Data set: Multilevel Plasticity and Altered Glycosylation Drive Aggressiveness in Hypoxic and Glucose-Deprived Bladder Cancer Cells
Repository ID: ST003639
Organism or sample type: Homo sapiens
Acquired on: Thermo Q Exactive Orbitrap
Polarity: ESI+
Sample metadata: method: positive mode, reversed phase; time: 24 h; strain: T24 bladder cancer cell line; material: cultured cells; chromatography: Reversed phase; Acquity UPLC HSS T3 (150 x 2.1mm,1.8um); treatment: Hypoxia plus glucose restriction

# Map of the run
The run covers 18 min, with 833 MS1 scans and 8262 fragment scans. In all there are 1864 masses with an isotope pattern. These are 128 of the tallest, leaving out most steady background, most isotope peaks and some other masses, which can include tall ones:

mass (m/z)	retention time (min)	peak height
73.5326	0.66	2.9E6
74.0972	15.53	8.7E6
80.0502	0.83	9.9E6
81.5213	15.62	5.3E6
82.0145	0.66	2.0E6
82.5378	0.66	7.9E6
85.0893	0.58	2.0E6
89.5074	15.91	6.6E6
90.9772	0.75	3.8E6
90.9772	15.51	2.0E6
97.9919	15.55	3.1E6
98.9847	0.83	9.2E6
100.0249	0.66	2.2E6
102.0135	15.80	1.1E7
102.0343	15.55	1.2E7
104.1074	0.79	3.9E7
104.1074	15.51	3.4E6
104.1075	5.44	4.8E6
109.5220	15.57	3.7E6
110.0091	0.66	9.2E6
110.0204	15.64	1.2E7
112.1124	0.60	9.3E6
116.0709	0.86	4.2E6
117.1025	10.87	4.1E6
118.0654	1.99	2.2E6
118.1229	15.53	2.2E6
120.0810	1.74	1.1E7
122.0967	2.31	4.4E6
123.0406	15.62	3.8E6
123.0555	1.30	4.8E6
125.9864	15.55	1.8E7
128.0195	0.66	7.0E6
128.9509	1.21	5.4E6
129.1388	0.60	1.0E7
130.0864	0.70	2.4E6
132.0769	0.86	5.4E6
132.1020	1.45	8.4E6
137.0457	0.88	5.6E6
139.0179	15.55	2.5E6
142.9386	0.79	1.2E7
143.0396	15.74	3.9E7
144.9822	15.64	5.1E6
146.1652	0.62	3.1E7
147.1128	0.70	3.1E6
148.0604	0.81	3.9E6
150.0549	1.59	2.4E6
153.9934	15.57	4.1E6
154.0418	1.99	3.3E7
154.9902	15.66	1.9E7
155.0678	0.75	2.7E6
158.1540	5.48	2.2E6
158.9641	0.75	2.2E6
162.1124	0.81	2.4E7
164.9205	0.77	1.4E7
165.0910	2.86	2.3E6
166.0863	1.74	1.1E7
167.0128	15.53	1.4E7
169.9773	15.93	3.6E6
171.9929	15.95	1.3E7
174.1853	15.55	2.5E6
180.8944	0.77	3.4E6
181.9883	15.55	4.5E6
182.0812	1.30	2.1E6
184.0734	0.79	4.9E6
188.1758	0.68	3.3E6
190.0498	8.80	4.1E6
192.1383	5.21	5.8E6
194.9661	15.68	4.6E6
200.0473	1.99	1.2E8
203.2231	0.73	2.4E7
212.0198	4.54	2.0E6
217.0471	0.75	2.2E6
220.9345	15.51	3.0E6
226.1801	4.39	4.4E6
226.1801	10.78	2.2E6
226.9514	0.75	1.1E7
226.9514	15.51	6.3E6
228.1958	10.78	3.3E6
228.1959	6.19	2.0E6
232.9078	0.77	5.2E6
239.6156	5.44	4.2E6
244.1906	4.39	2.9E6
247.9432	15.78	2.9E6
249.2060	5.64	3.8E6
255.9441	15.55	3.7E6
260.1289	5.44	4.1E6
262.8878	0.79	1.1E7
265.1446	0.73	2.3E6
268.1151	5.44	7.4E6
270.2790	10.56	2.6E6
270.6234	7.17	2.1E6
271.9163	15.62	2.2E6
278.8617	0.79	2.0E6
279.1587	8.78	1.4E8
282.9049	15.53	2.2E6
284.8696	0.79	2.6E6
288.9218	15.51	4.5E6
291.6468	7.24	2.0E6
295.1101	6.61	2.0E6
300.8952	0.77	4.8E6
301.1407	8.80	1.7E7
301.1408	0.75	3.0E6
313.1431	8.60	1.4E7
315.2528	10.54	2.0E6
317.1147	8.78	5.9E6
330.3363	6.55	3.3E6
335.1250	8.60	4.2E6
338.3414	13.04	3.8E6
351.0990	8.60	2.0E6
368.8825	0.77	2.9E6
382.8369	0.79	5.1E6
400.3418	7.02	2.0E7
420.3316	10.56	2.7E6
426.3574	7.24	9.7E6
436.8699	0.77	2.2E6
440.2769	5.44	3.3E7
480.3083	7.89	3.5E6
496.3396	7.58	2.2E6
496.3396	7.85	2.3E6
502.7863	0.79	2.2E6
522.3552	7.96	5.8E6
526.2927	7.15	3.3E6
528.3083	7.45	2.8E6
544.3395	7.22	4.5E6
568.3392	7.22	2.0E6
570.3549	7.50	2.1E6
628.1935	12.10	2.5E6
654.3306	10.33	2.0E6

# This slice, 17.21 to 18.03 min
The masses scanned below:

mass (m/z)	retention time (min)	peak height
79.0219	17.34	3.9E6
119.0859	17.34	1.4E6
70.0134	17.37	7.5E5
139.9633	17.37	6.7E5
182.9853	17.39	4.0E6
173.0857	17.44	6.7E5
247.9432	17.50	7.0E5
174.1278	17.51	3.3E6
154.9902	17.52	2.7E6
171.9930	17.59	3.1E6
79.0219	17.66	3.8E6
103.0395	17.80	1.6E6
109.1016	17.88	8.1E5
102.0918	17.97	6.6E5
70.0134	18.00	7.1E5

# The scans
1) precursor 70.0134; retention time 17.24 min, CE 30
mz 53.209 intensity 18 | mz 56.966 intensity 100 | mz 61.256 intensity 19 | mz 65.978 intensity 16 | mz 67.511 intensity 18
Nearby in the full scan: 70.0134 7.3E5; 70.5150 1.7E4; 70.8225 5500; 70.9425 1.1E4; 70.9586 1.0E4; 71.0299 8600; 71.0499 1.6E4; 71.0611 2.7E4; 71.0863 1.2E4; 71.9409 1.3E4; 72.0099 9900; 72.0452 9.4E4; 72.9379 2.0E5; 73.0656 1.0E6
Likely inorganic or metal-containing ion. A better scan would help confirm this. Estimated probability 0.78.

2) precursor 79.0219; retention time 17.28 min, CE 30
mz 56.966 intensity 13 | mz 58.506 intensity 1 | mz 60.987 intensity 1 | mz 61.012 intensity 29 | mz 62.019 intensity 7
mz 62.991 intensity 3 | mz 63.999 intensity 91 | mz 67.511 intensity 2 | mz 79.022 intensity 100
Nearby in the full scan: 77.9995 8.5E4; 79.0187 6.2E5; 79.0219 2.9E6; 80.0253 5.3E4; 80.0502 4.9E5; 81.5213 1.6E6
Best ion formula, uncertain: C2H7OS+. Estimated probability 0.90.
Peaks:
79.022 = C2H7OS+ precursor
61.012 = C2H5S+
Ranked candidates for C2H6OS [M+H]+:
Dimethyl sulfoxide, C[S+](C)[O-], p=41%
2-Mercaptoethanol, OCCS, p=4%
none of these, p=55%

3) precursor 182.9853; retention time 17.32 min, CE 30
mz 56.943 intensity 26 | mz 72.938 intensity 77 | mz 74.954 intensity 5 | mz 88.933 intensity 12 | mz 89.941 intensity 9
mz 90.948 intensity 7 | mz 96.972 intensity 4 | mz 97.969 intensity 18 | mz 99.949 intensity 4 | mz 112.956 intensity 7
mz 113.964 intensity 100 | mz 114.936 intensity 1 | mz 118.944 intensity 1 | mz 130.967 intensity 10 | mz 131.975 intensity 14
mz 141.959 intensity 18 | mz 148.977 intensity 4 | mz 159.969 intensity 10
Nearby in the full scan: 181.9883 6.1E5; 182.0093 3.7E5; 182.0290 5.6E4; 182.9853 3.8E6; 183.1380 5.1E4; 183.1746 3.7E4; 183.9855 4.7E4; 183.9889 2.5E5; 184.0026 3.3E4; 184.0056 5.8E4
Likely inorganic or metal-containing ion. Estimated probability 0.80.

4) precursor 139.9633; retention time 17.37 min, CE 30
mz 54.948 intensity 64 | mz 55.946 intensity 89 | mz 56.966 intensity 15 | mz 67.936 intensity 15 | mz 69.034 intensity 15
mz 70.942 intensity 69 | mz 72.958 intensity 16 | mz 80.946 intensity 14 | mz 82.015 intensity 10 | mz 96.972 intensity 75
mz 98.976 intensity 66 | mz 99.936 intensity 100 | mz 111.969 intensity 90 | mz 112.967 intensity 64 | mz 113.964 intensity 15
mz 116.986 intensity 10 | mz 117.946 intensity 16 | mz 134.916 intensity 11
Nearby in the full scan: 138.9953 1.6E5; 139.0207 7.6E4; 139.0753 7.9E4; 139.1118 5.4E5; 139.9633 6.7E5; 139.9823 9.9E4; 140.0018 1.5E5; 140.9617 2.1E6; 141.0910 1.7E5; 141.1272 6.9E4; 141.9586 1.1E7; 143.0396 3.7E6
Likely inorganic or metal-containing ion. Estimated probability 0.80.

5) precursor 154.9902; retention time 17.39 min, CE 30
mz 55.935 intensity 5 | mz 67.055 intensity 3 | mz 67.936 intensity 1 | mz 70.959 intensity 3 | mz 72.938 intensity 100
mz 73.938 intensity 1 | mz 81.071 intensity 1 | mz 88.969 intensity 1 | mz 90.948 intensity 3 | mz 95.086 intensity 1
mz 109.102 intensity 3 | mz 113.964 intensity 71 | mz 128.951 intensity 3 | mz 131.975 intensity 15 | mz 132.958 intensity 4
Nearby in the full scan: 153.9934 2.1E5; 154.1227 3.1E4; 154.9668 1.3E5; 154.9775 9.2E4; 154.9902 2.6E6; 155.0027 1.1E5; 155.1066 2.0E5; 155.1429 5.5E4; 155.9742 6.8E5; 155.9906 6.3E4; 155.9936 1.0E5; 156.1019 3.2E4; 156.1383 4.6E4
Likely inorganic or metal-containing ion. Estimated probability 0.80.

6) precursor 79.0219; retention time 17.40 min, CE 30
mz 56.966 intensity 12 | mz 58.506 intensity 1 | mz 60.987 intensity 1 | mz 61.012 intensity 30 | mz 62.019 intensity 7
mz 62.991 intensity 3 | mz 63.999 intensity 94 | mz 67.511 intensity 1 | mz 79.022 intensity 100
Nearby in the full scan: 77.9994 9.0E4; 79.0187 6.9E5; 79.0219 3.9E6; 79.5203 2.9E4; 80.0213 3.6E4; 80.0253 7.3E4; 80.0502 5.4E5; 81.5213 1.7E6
Best ion formula, uncertain: C2H7OS+. Estimated probability 0.90.
Peaks:
79.022 = C2H7OS+ precursor
61.012 = C2H5S+
Ranked candidates for C2H6OS [M+H]+:
Dimethyl sulfoxide, C[S+](C)[O-], p=41%
2-Mercaptoethanol, OCCS, p=4%
none of these, p=55%

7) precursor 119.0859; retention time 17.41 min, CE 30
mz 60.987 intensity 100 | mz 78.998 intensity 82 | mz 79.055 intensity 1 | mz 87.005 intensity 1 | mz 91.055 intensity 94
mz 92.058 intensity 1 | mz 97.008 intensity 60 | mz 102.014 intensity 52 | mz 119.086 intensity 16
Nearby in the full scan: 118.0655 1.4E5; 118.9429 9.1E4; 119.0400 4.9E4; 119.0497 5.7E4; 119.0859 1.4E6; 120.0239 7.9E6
Losses from the precursor: C2H4 to 91.055. Small ions: 91.055 C7H7+. Often a marker: 91.055 (benzyl or tropylium); isomers are possible.

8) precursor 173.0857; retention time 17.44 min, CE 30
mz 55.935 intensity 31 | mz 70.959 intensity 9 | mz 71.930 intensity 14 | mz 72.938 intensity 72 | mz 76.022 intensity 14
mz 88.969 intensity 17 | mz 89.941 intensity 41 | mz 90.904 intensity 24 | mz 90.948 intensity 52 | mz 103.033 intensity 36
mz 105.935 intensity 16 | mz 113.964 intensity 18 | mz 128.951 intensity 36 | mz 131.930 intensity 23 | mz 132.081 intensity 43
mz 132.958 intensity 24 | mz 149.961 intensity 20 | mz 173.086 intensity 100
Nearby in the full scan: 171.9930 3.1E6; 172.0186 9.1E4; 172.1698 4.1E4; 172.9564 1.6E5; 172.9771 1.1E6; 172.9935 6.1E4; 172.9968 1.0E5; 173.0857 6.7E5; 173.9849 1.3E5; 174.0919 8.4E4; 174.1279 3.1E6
Best ion formula, uncertain: C6H13N4S+. The call may need more than this one scan. Some main peaks are unassigned, so the spectrum may be mixed. The spectrum may be mixed.

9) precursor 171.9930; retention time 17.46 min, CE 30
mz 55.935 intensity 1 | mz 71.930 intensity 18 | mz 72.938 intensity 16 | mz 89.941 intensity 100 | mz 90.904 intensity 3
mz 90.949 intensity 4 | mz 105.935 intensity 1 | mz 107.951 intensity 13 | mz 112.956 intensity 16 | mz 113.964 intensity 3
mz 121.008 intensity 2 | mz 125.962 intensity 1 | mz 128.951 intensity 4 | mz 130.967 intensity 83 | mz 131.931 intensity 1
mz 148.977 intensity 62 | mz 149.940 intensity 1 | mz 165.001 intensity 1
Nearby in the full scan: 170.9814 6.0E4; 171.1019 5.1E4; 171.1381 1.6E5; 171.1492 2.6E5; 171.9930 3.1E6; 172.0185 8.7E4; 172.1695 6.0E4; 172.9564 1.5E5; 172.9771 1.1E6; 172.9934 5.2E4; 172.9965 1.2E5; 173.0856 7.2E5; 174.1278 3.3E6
Likely inorganic or metal-containing ion. Estimated probability 0.80.

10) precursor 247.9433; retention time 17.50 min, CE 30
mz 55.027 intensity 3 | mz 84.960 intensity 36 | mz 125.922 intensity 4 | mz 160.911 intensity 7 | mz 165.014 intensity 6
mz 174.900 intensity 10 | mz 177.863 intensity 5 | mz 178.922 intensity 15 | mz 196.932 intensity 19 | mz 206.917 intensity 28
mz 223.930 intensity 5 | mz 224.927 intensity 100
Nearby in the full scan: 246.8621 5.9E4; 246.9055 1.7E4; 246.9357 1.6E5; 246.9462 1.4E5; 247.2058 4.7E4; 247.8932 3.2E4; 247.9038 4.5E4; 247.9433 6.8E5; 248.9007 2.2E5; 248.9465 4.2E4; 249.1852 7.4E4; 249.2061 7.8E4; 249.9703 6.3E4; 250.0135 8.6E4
Likely inorganic or metal-containing ion. Estimated probability 0.80.

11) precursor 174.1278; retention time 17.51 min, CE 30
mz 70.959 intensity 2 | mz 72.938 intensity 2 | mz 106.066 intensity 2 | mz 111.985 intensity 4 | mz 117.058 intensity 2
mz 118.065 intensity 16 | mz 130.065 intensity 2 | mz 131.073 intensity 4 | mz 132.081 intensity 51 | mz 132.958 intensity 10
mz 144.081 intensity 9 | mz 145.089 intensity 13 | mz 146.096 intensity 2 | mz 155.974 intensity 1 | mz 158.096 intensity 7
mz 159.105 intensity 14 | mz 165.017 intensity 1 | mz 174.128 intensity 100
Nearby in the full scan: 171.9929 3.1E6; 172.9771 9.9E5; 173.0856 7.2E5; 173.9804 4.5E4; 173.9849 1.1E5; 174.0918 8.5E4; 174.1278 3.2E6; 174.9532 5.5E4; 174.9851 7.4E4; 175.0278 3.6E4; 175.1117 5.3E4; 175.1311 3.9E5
[M+H]+ of C12H15N, probably 2,2,4-Trimethyl-1,2-dihydroquinoline, CC1=CC(C)(C)Nc2ccccc21. Estimated probability 0.86. Likely class: Quinolines and derivatives.
Peaks:
174.128 = C12H16N+ precursor
159.105 = C11H13N+•
158.096 = C11H12N+
145.089 = C10H11N+•
144.081 = C10H10N+
132.081 = C9H10N+
118.065 = C8H8N+
106.066 = C7H8N+
Ranked candidates for C12H15N [M+H]+:
2,2,4-Trimethyl-1,2-dihydroquinoline, CC1=CC(C)(C)Nc2ccccc21, p=86%
none of these, p=14%

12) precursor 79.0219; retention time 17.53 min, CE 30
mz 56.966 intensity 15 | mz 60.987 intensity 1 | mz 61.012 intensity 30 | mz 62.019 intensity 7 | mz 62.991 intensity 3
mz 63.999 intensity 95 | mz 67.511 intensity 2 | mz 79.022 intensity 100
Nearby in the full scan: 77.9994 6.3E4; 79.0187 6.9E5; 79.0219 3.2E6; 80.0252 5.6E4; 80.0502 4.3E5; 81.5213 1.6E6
Best ion formula, uncertain: C2H7OS+. Estimated probability 0.90.
Peaks:
79.022 = C2H7OS+ precursor
61.012 = C2H5S+
Ranked candidates for C2H6OS [M+H]+:
Dimethyl sulfoxide, C[S+](C)[O-], p=41%
2-Mercaptoethanol, OCCS, p=4%
none of these, p=55%

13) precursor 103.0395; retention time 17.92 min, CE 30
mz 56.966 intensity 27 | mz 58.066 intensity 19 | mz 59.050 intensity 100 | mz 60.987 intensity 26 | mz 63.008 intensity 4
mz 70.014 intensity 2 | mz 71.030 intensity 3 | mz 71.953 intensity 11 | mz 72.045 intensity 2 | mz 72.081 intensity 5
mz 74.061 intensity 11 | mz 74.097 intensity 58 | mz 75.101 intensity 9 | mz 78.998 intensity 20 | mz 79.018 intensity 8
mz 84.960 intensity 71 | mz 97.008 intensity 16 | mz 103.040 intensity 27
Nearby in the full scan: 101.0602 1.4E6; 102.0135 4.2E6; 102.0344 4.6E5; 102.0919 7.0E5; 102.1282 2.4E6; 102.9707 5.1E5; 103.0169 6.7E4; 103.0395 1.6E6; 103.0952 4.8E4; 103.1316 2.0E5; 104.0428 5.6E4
Best ion formula, uncertain: C4H7O3+. The call may need more than this one scan.

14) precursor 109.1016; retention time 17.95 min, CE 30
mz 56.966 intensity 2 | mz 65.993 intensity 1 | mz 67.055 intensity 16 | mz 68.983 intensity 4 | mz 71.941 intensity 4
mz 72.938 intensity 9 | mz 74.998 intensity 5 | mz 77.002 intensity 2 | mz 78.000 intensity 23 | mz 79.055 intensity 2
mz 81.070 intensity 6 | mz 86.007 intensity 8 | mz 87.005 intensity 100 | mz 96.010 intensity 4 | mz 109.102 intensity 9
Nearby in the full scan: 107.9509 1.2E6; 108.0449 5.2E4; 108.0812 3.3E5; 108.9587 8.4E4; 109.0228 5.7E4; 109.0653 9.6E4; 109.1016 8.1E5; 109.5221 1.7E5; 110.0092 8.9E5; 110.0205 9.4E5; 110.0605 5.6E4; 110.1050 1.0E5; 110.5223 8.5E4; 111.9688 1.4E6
Best ion formula, uncertain: C8H13+. The call may need more than this one scan. Some main peaks are unassigned, so the spectrum may be mixed.

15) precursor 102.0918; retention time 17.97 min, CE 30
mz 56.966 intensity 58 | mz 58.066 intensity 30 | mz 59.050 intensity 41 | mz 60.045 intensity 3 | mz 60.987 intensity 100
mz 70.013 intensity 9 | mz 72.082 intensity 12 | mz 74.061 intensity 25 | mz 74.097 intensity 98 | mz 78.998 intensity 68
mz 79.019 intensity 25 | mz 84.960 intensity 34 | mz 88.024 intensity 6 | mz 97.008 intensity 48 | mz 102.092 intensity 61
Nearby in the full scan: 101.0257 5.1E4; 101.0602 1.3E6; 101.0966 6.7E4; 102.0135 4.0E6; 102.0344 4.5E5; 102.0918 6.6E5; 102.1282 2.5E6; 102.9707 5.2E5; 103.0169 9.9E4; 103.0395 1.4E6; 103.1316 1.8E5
Best ion formula, uncertain: C5H12NO+. The call may need more than this one scan. The spectrum may be mixed.

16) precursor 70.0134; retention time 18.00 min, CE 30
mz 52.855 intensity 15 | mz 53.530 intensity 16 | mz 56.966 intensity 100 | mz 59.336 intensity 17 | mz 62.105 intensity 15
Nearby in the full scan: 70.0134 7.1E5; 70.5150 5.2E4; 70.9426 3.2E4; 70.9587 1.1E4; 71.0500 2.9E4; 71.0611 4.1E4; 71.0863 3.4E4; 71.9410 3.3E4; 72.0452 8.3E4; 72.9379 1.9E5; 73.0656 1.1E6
Likely inorganic or metal-containing ion. A better scan would help confirm this. Estimated probability 0.78.

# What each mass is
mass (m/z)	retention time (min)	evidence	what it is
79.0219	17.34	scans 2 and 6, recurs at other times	tentatively C2H7OS+ (perhaps background, or a peak's tail)
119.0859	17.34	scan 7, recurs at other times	no label (perhaps background, or a peak's tail)
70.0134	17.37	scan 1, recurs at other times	probably an inorganic or metal-containing ion (perhaps background, or a peak's tail)
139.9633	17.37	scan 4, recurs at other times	probably an inorganic or metal-containing ion (perhaps background, or a peak's tail)
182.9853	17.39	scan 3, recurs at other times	probably an inorganic or metal-containing ion (perhaps background, or a peak's tail)
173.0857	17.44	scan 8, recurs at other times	tentatively C6H13N4S+ (the spectrum may be mixed) (perhaps background, or a peak's tail)
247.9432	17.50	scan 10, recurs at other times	probably an inorganic or metal-containing ion (perhaps background, or a peak's tail)
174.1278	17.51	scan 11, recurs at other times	likely 2,2,4-Trimethyl-1,2-dihydroquinoline, C12H15N [M+H]+, usually a lab contaminant (perhaps background, or a peak's tail)
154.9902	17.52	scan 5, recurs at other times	probably an inorganic or metal-containing ion (perhaps background, or a peak's tail)
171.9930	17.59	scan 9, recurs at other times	probably an inorganic or metal-containing ion (perhaps background, or a peak's tail)
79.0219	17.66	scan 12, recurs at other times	tentatively C2H7OS+ (perhaps background, or a peak's tail)
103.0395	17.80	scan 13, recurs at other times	tentatively C4H7O3+ (perhaps background, or a peak's tail)
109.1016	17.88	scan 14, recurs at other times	tentatively C8H13+ (the spectrum may be mixed) (perhaps background, or a peak's tail)
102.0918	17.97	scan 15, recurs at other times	tentatively C5H12NO+ (the spectrum may be mixed) (perhaps background, or a peak's tail)
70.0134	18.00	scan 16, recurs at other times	probably an inorganic or metal-containing ion (perhaps background, or a peak's tail)